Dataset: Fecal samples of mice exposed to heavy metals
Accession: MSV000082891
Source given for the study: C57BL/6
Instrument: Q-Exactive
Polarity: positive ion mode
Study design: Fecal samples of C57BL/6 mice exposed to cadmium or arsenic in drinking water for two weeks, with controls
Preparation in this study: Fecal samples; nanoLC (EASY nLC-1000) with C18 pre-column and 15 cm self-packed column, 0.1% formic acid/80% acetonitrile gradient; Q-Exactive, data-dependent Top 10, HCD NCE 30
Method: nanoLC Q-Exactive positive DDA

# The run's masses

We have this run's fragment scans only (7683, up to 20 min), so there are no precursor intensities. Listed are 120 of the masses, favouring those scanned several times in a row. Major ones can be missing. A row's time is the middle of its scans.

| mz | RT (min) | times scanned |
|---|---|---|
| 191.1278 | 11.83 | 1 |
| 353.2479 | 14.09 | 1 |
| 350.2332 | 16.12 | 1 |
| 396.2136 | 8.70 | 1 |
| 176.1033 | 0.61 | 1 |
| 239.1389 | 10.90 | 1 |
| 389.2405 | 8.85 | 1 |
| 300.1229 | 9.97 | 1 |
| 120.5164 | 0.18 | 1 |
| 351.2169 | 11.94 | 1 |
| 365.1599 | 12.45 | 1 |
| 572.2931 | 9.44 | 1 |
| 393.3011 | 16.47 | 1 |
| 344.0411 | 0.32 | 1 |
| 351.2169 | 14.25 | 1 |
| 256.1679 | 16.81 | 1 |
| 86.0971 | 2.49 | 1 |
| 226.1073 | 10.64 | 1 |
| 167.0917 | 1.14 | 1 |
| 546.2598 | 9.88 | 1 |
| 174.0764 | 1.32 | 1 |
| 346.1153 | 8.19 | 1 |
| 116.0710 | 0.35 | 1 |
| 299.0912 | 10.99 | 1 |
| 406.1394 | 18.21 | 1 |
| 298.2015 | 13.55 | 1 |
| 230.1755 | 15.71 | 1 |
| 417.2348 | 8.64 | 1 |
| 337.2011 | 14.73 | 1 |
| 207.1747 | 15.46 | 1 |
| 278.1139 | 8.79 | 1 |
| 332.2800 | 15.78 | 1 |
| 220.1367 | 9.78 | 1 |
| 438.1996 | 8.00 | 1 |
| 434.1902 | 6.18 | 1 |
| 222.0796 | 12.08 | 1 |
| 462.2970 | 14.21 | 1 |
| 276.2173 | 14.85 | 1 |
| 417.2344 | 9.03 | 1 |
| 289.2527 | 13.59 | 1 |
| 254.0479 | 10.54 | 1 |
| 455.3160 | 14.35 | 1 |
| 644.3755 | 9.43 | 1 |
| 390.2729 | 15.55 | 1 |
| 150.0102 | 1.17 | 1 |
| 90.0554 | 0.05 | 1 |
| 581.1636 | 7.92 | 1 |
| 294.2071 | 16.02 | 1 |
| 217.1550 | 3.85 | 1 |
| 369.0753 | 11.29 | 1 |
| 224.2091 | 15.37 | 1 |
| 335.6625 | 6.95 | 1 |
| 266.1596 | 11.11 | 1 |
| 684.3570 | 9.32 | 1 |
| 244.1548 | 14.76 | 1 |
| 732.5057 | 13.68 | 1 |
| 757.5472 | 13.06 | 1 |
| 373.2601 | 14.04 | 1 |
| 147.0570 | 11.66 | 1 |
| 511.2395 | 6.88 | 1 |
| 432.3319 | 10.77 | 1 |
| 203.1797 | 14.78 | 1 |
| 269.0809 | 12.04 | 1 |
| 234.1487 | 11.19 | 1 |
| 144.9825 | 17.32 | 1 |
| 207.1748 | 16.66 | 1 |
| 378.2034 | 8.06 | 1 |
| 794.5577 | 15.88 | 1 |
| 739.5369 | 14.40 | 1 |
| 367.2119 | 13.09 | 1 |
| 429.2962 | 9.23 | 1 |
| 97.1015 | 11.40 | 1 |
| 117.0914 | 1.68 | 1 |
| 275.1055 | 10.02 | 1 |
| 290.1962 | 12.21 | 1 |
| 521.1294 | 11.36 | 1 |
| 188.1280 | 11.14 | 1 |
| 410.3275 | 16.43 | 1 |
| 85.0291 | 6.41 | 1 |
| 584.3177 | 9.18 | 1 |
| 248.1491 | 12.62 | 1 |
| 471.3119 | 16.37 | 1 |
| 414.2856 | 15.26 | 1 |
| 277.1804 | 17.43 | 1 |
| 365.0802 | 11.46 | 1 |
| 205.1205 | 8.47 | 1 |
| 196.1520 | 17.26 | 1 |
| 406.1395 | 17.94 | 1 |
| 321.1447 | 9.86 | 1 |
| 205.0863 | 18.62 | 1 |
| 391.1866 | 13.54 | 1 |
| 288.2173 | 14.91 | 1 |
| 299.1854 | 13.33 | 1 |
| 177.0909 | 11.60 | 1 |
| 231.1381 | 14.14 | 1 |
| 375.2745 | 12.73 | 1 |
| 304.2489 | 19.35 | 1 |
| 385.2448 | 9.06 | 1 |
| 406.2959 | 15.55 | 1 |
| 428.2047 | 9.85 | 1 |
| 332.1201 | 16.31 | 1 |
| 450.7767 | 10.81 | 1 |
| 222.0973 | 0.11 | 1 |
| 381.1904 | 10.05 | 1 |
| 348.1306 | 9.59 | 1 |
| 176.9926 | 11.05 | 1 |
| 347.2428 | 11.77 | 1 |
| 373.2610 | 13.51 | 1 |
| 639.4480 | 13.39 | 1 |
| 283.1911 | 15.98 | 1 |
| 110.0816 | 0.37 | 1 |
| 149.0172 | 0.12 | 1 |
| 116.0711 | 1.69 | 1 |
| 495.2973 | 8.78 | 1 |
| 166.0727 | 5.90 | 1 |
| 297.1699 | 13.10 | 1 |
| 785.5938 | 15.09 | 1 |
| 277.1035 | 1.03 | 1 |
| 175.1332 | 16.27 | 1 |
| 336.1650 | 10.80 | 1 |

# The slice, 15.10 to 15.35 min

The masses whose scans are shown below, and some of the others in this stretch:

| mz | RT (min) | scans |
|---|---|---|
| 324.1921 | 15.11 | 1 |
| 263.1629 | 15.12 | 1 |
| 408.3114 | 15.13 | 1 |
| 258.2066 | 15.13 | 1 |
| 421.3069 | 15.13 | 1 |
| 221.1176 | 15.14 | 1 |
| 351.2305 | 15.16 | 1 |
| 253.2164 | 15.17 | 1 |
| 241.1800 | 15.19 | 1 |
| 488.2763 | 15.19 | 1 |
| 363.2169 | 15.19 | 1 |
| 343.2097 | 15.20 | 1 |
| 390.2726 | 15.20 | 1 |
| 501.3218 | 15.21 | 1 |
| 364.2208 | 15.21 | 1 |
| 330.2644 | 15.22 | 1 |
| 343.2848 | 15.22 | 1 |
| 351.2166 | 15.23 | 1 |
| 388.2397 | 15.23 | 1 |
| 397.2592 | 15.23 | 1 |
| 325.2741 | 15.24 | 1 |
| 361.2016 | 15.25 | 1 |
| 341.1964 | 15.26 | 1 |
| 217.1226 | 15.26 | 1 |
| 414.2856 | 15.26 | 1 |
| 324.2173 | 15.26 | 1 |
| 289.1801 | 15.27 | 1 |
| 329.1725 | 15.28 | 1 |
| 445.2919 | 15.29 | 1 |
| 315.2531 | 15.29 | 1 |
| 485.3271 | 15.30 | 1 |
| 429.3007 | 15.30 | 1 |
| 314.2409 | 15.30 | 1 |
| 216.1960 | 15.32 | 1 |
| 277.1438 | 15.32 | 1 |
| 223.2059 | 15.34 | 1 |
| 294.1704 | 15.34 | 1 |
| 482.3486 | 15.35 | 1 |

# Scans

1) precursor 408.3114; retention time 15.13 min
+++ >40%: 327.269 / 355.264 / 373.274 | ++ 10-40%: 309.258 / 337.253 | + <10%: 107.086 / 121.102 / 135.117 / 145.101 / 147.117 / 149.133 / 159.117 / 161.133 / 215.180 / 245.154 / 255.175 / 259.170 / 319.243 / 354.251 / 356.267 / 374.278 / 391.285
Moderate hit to 12-Ketolithocholic acid, CC(CCC(=O)O)C1CCC2C3CCC4CC(O)CCC4(C)C3CC(=O)C12C; C24H38O4 as [M+NH4]+. The formula is firmer than the structure. Class: Lipids and lipid-like molecules / Steroids and steroid derivatives.
Peak assignments: 107.086: C8H11+; 309.258: C23H33+; 337.253: C24H33O+; 355.264: C24H35O2+ loss of 2 H2O + NH3; 373.274: C24H37O3+ loss of H2O + NH3; 391.285: C24H39O4+ loss of NH3

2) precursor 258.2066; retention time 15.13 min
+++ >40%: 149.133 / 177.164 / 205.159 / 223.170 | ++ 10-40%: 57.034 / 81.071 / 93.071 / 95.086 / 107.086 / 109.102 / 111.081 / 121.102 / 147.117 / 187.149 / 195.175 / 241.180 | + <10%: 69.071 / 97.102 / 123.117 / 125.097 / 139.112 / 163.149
Composition C14H28NO3+; not identified further.
Peak assignments: 57.034: C3H5O+; 69.071: C5H9+; 81.071: C6H9+; 93.071: C7H9+; 95.086: C7H11+; 97.102: C7H13+; 107.086: C8H11+; 109.102: C8H13+; 111.081: C7H11O+; 121.102: C9H13+; 123.117: C9H15+; 125.097: C8H13O+; 139.112: C9H15O+; 147.117: C11H15+; 149.133: C11H17+; 163.149: C12H19+; 177.164: C13H21+; 187.149: C14H19+; 195.175: C13H23O+ loss of CH5NO2; 205.159: C14H21O+ loss of 2 H2O + NH3; 223.170: C14H23O2+ loss of H2O + NH3; 241.180: C14H25O3+ loss of NH3

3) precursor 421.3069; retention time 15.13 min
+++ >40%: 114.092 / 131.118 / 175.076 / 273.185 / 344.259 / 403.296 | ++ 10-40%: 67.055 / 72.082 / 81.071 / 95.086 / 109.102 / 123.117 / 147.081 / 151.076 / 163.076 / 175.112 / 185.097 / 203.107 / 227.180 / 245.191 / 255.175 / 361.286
C24H41N2O4+; most likely C24H40N2O4 as [M+H]+. No structure assigned.
Peak assignments: 67.055: C5H7+; 72.082: C4H10N+; 81.071: C6H9+; 95.086: C7H11+; 109.102: C8H13+; 114.092: C6H12NO+; 123.117: C9H15+; 131.118: C6H15N2O+; 147.081: C10H11O+; 151.076: C9H11O2+; 163.076: C10H11O2+; 175.076: C11H11O2+; 175.112: C12H15O+; 185.097: C13H13O+; 203.107: C13H15O2+; 227.180: C17H23+; 245.191: C17H25O+; 273.185: C18H25O2+; 344.259: C22H34NO2+ loss of C2H7NO2; 361.286: C22H37N2O2+ loss of C2H4O2; 403.296: C24H39N2O3+ loss of H2O

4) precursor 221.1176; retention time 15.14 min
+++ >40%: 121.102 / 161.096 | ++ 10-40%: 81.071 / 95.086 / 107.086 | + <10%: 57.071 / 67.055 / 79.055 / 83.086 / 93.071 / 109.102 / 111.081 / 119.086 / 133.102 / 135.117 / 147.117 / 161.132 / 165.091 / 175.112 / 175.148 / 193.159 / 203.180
Composition C13H17O3+; not identified further.
Peak assignments: 57.071: C4H9+; 67.055: C5H7+; 79.055: C6H7+; 81.071: C6H9+; 83.086: C6H11+; 93.071: C7H9+; 95.086: C7H11+; 107.086: C8H11+; 109.102: C8H13+; 111.081: C7H11O+; 119.086: C9H11+; 121.102: C9H13+; 133.102: C10H13+ loss of C3H4O3; 135.117: C10H15+ loss of C3H2O3; 147.117: C11H15+ loss of C2H2O3; 161.096: C11H13O+ loss of C2H4O2; 165.091: C10H13O2+ loss of C3H4O; 175.112: C12H15O+ loss of CH2O2

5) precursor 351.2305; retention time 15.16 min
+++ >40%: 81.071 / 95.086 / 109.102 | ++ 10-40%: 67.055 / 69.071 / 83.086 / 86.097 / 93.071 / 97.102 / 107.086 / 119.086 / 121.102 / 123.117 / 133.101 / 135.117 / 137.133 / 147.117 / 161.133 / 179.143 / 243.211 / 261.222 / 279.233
Small ions: 161.133 C12H17+, 147.117 C11H15+, 137.133 C10H17+, 135.117 C10H15+, 133.101 C10H13+, 123.117 C9H15+, 121.102 C9H13+, 119.086 C9H11+, 109.102 C8H13+, 107.086 C8H11+, 97.102 C7H13+, 95.086 C7H11+, 93.071 C7H9+, 86.097 C5H12N+, 83.086 C6H11+, 81.071 C6H9+, 69.071 C5H9+, 67.055 C5H7+.

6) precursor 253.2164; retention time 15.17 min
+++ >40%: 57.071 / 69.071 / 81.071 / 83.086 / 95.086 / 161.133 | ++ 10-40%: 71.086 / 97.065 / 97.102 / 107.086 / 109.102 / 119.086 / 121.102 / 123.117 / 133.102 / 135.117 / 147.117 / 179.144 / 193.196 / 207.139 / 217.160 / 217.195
Composition C16H29O2+; not identified further.
Peak assignments: 57.071: C4H9+; 69.071: C5H9+; 71.086: C5H11+; 81.071: C6H9+; 83.086: C6H11+; 95.086: C7H11+; 97.065: C6H9O+; 97.102: C7H13+; 107.086: C8H11+; 109.102: C8H13+; 119.086: C9H11+; 121.102: C9H13+; 123.117: C9H15+; 133.102: C10H13+; 135.117: C10H15+; 179.144: C12H19O+ loss of C4H10O; 193.196: C14H25+ loss of C2H4O2; 217.195: C16H25+ loss of 2 H2O

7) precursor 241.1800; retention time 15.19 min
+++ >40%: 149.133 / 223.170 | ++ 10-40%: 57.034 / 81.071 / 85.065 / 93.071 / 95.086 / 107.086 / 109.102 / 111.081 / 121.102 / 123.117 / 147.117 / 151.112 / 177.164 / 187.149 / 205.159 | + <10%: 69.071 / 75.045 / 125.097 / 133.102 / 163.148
C14H25O3+; most likely C14H24O3 as [M+H]+. No structure assigned.
Peak assignments: 57.034: C3H5O+; 69.071: C5H9+; 75.045: C3H7O2+; 81.071: C6H9+; 85.065: C5H9O+; 93.071: C7H9+; 95.086: C7H11+; 107.086: C8H11+; 109.102: C8H13+; 111.081: C7H11O+; 121.102: C9H13+; 123.117: C9H15+; 125.097: C8H13O+; 147.117: C11H15+; 149.133: C11H17+ loss of C3H8O3; 151.112: C10H15O+ loss of C4H10O2; 163.148: C12H19+ loss of C2H6O3; 177.164: C13H21+ loss of CH2O2 + H2O; 187.149: C14H19+ loss of 3 H2O; 205.159: C14H21O+ loss of 2 H2O; 223.170: C14H23O2+ loss of H2O

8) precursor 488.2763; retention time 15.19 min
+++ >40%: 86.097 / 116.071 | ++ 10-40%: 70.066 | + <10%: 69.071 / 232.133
Ion formula probably C26H38N3O6+. Likely class: Carboxylic acids and derivatives.
Peak assignments: 70.066: C4H8N+; 86.097: C5H12N+; 116.071: C5H10NO2+; 232.133: C14H18NO2+

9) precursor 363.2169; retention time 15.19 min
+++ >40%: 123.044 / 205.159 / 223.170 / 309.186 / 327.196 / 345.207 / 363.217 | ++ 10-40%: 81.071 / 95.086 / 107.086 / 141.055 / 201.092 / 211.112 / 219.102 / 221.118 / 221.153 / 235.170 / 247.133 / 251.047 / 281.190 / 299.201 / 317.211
C21H31O5+; most likely C21H30O5 as [M+H]+. No structure assigned. Likely class: Prenol lipids.
Structure candidates for C21H30O5 [M+H]+, most likely first: Tricycloalternarene K, CC(CCCC(C)C1=CCC2(C)OC3=C(CC12)C(=O)CCC3O)C(=O)O: 8%; CC(CCCC(C)C1=CCC2(C)OC3=C(CC12)C(=O)C(O)CC3)C(=O)O: 4%; CC(C=O)=CCCC(C)C1=CCC(C)(O)C1CC1=C(O)CCC(O)C1=O: 3%; not listed: 85%
Peak assignments: 81.071: C6H9+; 95.086: C7H11+; 107.086: C8H11+; 123.044: C7H7O2+; 141.055: C7H9O3+; 201.092: C13H13O2+; 205.159: C14H21O+; 219.102: C13H15O3+; 221.118: C13H17O3+; 223.170: C14H23O2+; 235.170: C15H23O2+; 247.133: C15H19O3+; 281.190: C20H25O+; 299.201: C20H27O2+ loss of CH2O2 + H2O; 309.186: C21H25O2+ loss of 3 H2O; 317.211: C20H29O3+ loss of CH2O2; 327.196: C21H27O3+ loss of 2 H2O; 345.207: C21H29O4+ loss of H2O; 363.217: precursor

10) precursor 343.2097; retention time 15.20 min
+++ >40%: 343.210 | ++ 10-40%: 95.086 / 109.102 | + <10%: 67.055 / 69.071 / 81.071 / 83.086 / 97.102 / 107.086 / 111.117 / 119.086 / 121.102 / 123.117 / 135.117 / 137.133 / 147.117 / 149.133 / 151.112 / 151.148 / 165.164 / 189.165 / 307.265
Small ions: 165.164 C12H21+, 151.148 C11H19+, 149.133 C11H17+, 147.117 C11H15+, 137.133 C10H17+, 135.117 C10H15+, 123.117 C9H15+, 121.102 C9H13+, 119.086 C9H11+, 111.117 C8H15+, 109.102 C8H13+, 107.086 C8H11+, 97.102 C7H13+, 95.086 C7H11+, 83.086 C6H11+, 81.071 C6H9+, 69.071 C5H9+, 67.055 C5H7+. Formula candidates: C22H31OS+ 0.11; C16H32NaO6+ 0.08.

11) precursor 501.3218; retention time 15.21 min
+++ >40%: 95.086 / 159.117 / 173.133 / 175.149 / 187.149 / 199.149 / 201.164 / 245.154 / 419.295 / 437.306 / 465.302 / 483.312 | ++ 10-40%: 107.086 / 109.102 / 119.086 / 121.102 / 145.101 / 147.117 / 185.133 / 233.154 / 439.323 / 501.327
Composition C30H45O6+; not identified further. Likely class: Prenol lipids.
Peak assignments: 95.086: C7H11+; 107.086: C8H11+; 109.102: C8H13+; 119.086: C9H11+; 121.102: C9H13+; 145.101: C11H13+; 147.117: C11H15+; 159.117: C12H15+; 173.133: C13H17+; 175.149: C13H19+; 185.133: C14H17+; 187.149: C14H19+; 199.149: C15H19+; 201.164: C15H21+; 233.154: C15H21O2+; 245.154: C16H21O2+; 419.295: C29H39O2+; 437.306: C29H41O3+ loss of CH2O2 + H2O; 439.323: C29H43O3+ loss of CH2O3; 465.302: C30H41O4+ loss of 2 H2O; 483.312: C30H43O5+ loss of H2O; 501.327: precursor

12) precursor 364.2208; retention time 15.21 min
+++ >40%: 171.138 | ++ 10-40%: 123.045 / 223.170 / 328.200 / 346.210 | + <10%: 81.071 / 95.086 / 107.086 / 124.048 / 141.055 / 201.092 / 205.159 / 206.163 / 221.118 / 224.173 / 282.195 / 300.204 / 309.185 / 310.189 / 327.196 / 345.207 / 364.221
C21H31O5+; most likely C21H30O5 as [M+H]+. No structure assigned. The selected precursor is its M+1 isotope peak.

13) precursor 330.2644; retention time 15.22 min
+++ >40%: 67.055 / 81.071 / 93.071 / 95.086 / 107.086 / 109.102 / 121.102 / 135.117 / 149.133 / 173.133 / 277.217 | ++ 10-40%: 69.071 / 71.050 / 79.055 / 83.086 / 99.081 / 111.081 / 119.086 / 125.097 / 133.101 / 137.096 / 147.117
C18H36NO4+; most likely C18H32O4 as [M+NH4]+. No structure assigned.
Peak assignments: 67.055: C5H7+; 69.071: C5H9+; 71.050: C4H7O+; 79.055: C6H7+; 81.071: C6H9+; 83.086: C6H11+; 93.071: C7H9+; 95.086: C7H11+; 99.081: C6H11O+; 107.086: C8H11+; 109.102: C8H13+; 111.081: C7H11O+; 119.086: C9H11+; 121.102: C9H13+; 125.097: C8H13O+; 133.101: C10H13+; 135.117: C10H15+; 137.096: C9H13O+; 147.117: C11H15+; 149.133: C11H17+; 173.133: C13H17+; 277.217: C18H29O2+ loss of 2 H2O + NH3

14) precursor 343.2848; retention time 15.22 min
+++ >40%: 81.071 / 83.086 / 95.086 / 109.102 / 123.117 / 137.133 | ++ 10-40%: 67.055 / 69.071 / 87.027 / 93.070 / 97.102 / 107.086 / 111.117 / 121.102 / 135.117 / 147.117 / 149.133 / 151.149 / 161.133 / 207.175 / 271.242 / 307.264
C20H39O4+; most likely C20H38O4 as [M+H]+. No structure assigned.
Peak assignments: 67.055: C5H7+; 69.071: C5H9+; 81.071: C6H9+; 83.086: C6H11+; 93.070: C7H9+; 95.086: C7H11+; 97.102: C7H13+; 107.086: C8H11+; 109.102: C8H13+; 111.117: C8H15+; 121.102: C9H13+; 123.117: C9H15+; 135.117: C10H15+; 137.133: C10H17+; 147.117: C11H15+; 149.133: C11H17+; 151.149: C11H19+; 161.133: C12H17+; 271.242: C20H31+; 307.264: C20H35O2+ loss of 2 H2O

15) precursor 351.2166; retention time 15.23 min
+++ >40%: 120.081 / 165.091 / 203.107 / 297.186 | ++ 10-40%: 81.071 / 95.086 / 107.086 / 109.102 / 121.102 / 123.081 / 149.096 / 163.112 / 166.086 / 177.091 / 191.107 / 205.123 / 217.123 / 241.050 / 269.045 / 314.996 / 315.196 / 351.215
Neutral losses: 2 H2O to 315.196, 3 H2O to 297.186. Small ions: 123.081 C8H11O+, 121.102 C9H13+, 120.081 C8H10N+, 109.102 C8H13+, 107.086 C8H11+, 95.086 C7H11+, 81.071 C6H9+. Possible markers: 120.081 (phenylalanine immonium).

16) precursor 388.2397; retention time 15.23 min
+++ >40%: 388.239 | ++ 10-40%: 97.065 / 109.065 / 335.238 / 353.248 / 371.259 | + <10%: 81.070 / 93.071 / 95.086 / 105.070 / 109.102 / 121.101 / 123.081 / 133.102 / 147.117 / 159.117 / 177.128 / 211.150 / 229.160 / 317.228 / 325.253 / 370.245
Small ions: 159.117 C12H15+, 147.117 C11H15+, 133.102 C10H13+, 121.101 C9H13+, 109.102 C8H13+, 109.065 C7H9O+, 105.070 C8H9+, 97.065 C6H9O+, 95.086 C7H11+, 93.071 C7H9+, 81.070 C6H9+.

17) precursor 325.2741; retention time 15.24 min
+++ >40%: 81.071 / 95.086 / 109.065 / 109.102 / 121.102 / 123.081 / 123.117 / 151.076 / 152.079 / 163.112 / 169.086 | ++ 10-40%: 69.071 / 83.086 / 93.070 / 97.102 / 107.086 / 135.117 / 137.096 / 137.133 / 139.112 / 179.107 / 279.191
C20H37O3+; most likely C20H36O3 as [M+H]+. No structure assigned.
Peak assignments: 69.071: C5H9+; 81.071: C6H9+; 83.086: C6H11+; 93.070: C7H9+; 95.086: C7H11+; 97.102: C7H13+; 107.086: C8H11+; 109.065: C7H9O+; 109.102: C8H13+; 121.102: C9H13+; 123.081: C8H11O+; 123.117: C9H15+; 135.117: C10H15+; 137.096: C9H13O+; 137.133: C10H17+; 139.112: C9H15O+; 151.076: C9H11O2+; 163.112: C11H15O+; 169.086: C9H13O3+

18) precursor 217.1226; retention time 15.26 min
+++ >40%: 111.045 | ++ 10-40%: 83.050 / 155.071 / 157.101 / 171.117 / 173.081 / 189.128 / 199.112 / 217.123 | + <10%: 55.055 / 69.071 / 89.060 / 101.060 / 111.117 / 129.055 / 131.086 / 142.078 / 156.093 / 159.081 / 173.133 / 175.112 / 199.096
Composition C14H17O2+; not identified further.
Peak assignments: 69.071: C5H9+; 83.050: C5H7O+; 101.060: C5H9O2+; 111.045: C6H7O2+; 131.086: C10H11+ loss of C4H6O2; 157.101: C12H13+ loss of C2H4O2; 171.117: C13H15+ loss of CH2O2; 173.133: C13H17+ loss of CO2; 175.112: C12H15O+ loss of C2H2O; 189.128: C13H17O+ loss of CO; 199.112: C14H15O+ loss of H2O; 217.123: precursor

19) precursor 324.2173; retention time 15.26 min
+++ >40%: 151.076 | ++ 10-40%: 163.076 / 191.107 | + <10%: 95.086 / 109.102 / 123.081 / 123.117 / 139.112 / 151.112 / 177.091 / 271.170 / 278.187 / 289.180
C18H30NO4+; most likely C18H26O4 as [M+NH4]+. No structure assigned.
Structure candidates for C18H26O4 [M+NH4]+, most likely first: 5'-Carboxy-gamma-chromanol, Cc1c(O)cc2c(c1C)OC(C)(CCCC(C)C(=O)O)CC2: 49%; not listed: 51%
Peak assignments: 151.076: C9H11O2+; 163.076: C10H11O2+; 191.107: C12H15O2+; 271.170: C18H23O2+ loss of 2 H2O + NH3; 289.180: C18H25O3+ loss of H2O + NH3

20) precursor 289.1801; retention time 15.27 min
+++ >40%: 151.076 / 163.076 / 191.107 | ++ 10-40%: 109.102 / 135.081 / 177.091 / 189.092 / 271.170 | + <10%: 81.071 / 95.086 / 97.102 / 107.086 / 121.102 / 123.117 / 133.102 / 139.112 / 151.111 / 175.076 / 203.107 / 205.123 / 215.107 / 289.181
Elutes with scan 19, and the two masses fit one molecule, C18H26O4, as [M+NH4]+ there and [M+H-H2O]+ here. So this ion is probably C18H25O3+.
Peak assignments: 81.071: C6H9+; 95.086: C7H11+; 97.102: C7H13+; 107.086: C8H11+; 109.102: C8H13+; 121.102: C9H13+; 123.117: C9H15+; 133.102: C10H13+; 135.081: C9H11O+; 139.112: C9H15O+; 151.076: C9H11O2+; 163.076: C10H11O2+; 175.076: C11H11O2+; 177.091: C11H13O2+; 189.092: C12H13O2+; 191.107: C12H15O2+ loss of C6H10O; 203.107: C13H15O2+ loss of C5H10O; 205.123: C13H17O2+ loss of C5H8O; 215.107: C14H15O2+ loss of C4H10O; 271.170: C18H23O2+ loss of H2O; 289.181: precursor

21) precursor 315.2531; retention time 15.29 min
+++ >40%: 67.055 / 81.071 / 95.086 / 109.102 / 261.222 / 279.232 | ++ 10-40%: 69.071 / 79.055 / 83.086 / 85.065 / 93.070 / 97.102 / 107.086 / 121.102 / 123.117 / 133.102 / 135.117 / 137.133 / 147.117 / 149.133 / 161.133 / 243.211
C18H35O4+; most likely C18H34O4 as [M+H]+. No structure assigned.
Structure candidates for C18H34O4 [M+H]+, most likely first: 18-hydroxy-(9,10)-epoxy-octadecanoate, O=C(O)CCCCCCCC1OC1CCCCCCCCO: 10%; not listed: 90%
Peak assignments: 67.055: C5H7+; 69.071: C5H9+; 79.055: C6H7+; 81.071: C6H9+; 83.086: C6H11+; 85.065: C5H9O+; 93.070: C7H9+; 95.086: C7H11+; 97.102: C7H13+; 107.086: C8H11+; 109.102: C8H13+; 121.102: C9H13+; 123.117: C9H15+; 133.102: C10H13+; 135.117: C10H15+; 137.133: C10H17+; 147.117: C11H15+; 149.133: C11H17+; 161.133: C12H17+; 243.211: C18H27+; 261.222: C18H29O+ loss of 3 H2O; 279.232: C18H31O2+ loss of 2 H2O

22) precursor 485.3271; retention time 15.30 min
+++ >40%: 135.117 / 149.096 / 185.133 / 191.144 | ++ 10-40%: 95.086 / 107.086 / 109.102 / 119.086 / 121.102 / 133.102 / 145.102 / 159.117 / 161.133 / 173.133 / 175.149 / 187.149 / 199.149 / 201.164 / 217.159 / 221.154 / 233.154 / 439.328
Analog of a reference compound (C=C(C)C1CCC2(C(=O)O)CCC3(C)C(CCC4C5(C)CCC(=O)C(C)(C)C5C(O)CC43C)C12); mass difference +13.9793, +O -H2. Likely C30H44O5, observed as [M+H]+. The scaffold is a hypothesis.
Peak assignments: 95.086: C7H11+; 107.086: C8H11+; 109.102: C8H13+; 119.086: C9H11+; 121.102: C9H13+; 133.102: C10H13+; 135.117: C10H15+; 145.102: C11H13+; 149.096: C10H13O+; 159.117: C12H15+; 161.133: C12H17+; 173.133: C13H17+; 175.149: C13H19+; 185.133: C14H17+; 187.149: C14H19+; 191.144: C13H19O+; 199.149: C15H19+; 201.164: C15H21+; 217.159: C15H21O+; 233.154: C15H21O2+

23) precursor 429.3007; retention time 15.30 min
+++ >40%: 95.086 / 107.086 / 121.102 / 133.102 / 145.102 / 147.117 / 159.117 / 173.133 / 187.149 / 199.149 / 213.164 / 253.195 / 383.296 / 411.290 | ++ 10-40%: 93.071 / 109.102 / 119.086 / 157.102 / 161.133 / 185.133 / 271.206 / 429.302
Level 3: related to the [M+H-2H2O]+ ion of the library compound, CC(CCCC(CO)C(=O)O)C1CCC2C3C(O)CC4CC(O)CCC4(C)C3CC(O)C12C, with -H2 (-2.0157 Da). Ion formula C27H41O4+. The scaffold is a hypothesis.
Peak assignments: 93.071: C7H9+; 95.086: C7H11+; 107.086: C8H11+; 109.102: C8H13+; 119.086: C9H11+; 121.102: C9H13+; 133.102: C10H13+; 145.102: C11H13+; 147.117: C11H15+; 157.102: C12H13+; 159.117: C12H15+; 161.133: C12H17+; 173.133: C13H17+; 185.133: C14H17+; 187.149: C14H19+; 199.149: C15H19+; 213.164: C16H21+; 253.195: C19H25+; 411.290: C27H39O3+ loss of H2O; 429.302: precursor

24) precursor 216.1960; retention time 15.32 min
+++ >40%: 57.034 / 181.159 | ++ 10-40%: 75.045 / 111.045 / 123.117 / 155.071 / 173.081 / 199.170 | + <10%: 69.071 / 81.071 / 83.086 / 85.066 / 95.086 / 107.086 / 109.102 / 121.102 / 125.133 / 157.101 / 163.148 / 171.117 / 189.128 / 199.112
C12H26NO2+; most likely C12H22O2 as [M+NH4]+. No structure assigned.
Peak assignments: 57.034: C3H5O+; 69.071: C5H9+; 75.045: C3H7O2+; 81.071: C6H9+; 85.066: C5H9O+; 109.102: C8H13+; 123.117: C9H15+; 163.148: C12H19+ loss of 2 H2O + NH3; 181.159: C12H21O+ loss of H2O + NH3; 199.170: C12H23O2+ loss of NH3

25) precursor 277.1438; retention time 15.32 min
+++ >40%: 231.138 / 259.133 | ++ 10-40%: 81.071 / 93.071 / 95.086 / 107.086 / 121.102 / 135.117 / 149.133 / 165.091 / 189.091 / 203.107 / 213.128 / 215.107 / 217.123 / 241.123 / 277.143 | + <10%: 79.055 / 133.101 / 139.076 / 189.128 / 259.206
Composition C16H21O4+; not identified further.
Peak assignments: 79.055: C6H7+; 81.071: C6H9+; 93.071: C7H9+; 95.086: C7H11+; 107.086: C8H11+; 121.102: C9H13+; 133.101: C10H13+; 135.117: C10H15+; 139.076: C8H11O2+; 149.133: C11H17+; 165.091: C10H13O2+; 189.091: C12H13O2+ loss of C4H8O2; 189.128: C13H17O+ loss of C3H4O3; 203.107: C13H15O2+ loss of C3H6O2; 213.128: C15H17O+ loss of CH2O2 + H2O; 215.107: C14H15O2+ loss of C2H6O2; 217.123: C14H17O2+ loss of C2H4O2; 231.138: C15H19O2+ loss of CH2O2; 241.123: C16H17O2+ loss of 2 H2O; 259.133: C16H19O3+ loss of H2O; 277.143: precursor

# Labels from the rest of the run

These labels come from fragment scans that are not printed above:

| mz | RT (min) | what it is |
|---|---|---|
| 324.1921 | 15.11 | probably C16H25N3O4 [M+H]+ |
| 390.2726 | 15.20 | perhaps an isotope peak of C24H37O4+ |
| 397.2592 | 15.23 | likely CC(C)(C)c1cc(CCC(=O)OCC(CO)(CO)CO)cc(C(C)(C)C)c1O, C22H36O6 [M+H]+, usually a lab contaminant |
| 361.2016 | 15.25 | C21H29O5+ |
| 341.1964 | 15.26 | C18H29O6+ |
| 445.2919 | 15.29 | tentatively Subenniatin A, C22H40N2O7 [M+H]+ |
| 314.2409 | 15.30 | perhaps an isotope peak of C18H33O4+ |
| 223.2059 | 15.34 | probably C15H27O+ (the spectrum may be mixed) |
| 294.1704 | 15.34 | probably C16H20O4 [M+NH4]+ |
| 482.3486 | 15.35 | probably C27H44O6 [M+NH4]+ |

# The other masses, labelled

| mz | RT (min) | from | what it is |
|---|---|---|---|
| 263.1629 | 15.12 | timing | probably [M+Na]+ of the molecule that gives 241.1800 (C14H24O3) |
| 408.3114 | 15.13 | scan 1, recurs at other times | tentatively 12-Ketolithocholic acid or an isomer, C24H38O4 [M+NH4]+ (perhaps background, or a peak's tail) |
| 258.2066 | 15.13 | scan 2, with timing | probably [M+NH4]+ of the molecule that gives 241.1800 (C14H24O3) |
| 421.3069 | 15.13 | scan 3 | probably C24H40N2O4 [M+H]+ |
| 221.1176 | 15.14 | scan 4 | C13H17O3+ |
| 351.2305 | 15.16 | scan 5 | unknown |
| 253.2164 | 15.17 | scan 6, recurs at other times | C16H29O2+ (perhaps background, or a peak's tail) |
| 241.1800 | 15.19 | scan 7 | probably C14H24O3 [M+H]+ |
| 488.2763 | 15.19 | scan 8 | tentatively C26H38N3O6+ |
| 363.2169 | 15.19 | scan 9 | probably C21H30O5 [M+H]+ |
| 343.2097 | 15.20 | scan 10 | unknown |
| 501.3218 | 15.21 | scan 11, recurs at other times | C30H45O6+ (perhaps background, or a peak's tail) |
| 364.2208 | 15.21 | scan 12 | perhaps an isotope peak of C21H31O5+ |
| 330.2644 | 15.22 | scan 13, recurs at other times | probably C18H32O4 [M+NH4]+ (perhaps background, or a peak's tail) |
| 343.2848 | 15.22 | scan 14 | probably C20H38O4 [M+H]+ |
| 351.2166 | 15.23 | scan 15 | unknown |
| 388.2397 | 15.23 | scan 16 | unknown |
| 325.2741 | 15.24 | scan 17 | probably C20H36O3 [M+H]+ |
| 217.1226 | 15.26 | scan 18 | C14H17O2+ |
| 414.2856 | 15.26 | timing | probably [M+NH4]+ of the molecule that gives 397.2592 (C22H36O6), usually a lab contaminant |
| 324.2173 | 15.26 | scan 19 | probably C18H26O4 [M+NH4]+ |
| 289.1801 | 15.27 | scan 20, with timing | probably [M+H-H2O]+ of the molecule that gives 324.2173 (C18H26O4) |
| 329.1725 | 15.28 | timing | probably [M+Na]+ of the molecule that gives 324.2173 (C18H26O4) |
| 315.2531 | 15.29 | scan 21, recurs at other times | probably C18H34O4 [M+H]+ (perhaps background, or a peak's tail) |
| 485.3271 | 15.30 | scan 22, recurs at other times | probably C30H44O5 [M+H]+ (perhaps background, or a peak's tail) |
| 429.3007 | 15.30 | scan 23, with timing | probably [M+H-2H2O]+ of the molecule that gives 482.3486 (C27H44O6) |
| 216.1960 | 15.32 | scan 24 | probably C12H22O2 [M+NH4]+ |
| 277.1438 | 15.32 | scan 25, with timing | probably [M+H]+ of the molecule that gives 294.1704 (C16H20O4) |

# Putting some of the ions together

- At 15.19 min, 3 masses probably come from one molecule, C14H24O3: 241.1800 [M+H]+, 263.1629 [M+Na]+ and 258.2066 [M+NH4]+.
- At 15.23 min, 2 masses probably come from one molecule, likely CC(C)(C)c1cc(CCC(=O)OCC(CO)(CO)CO)cc(C(C)(C)C)c1O (C22H36O6), usually a lab contaminant: 397.2592 [M+H]+ and 414.2856 [M+NH4]+.
- At 15.26 min, 3 masses probably come from one molecule, C18H26O4: 324.2173 [M+NH4]+, 329.1725 [M+Na]+ and 289.1801 [M+H-H2O]+.
- At 15.34 min, 2 masses probably come from one molecule, C16H20O4: 294.1704 [M+NH4]+ and 277.1438 [M+H]+.
- At 15.35 min, 2 masses probably come from one molecule, C27H44O6: 482.3486 [M+NH4]+ and 429.3007 [M+H-2H2O]+.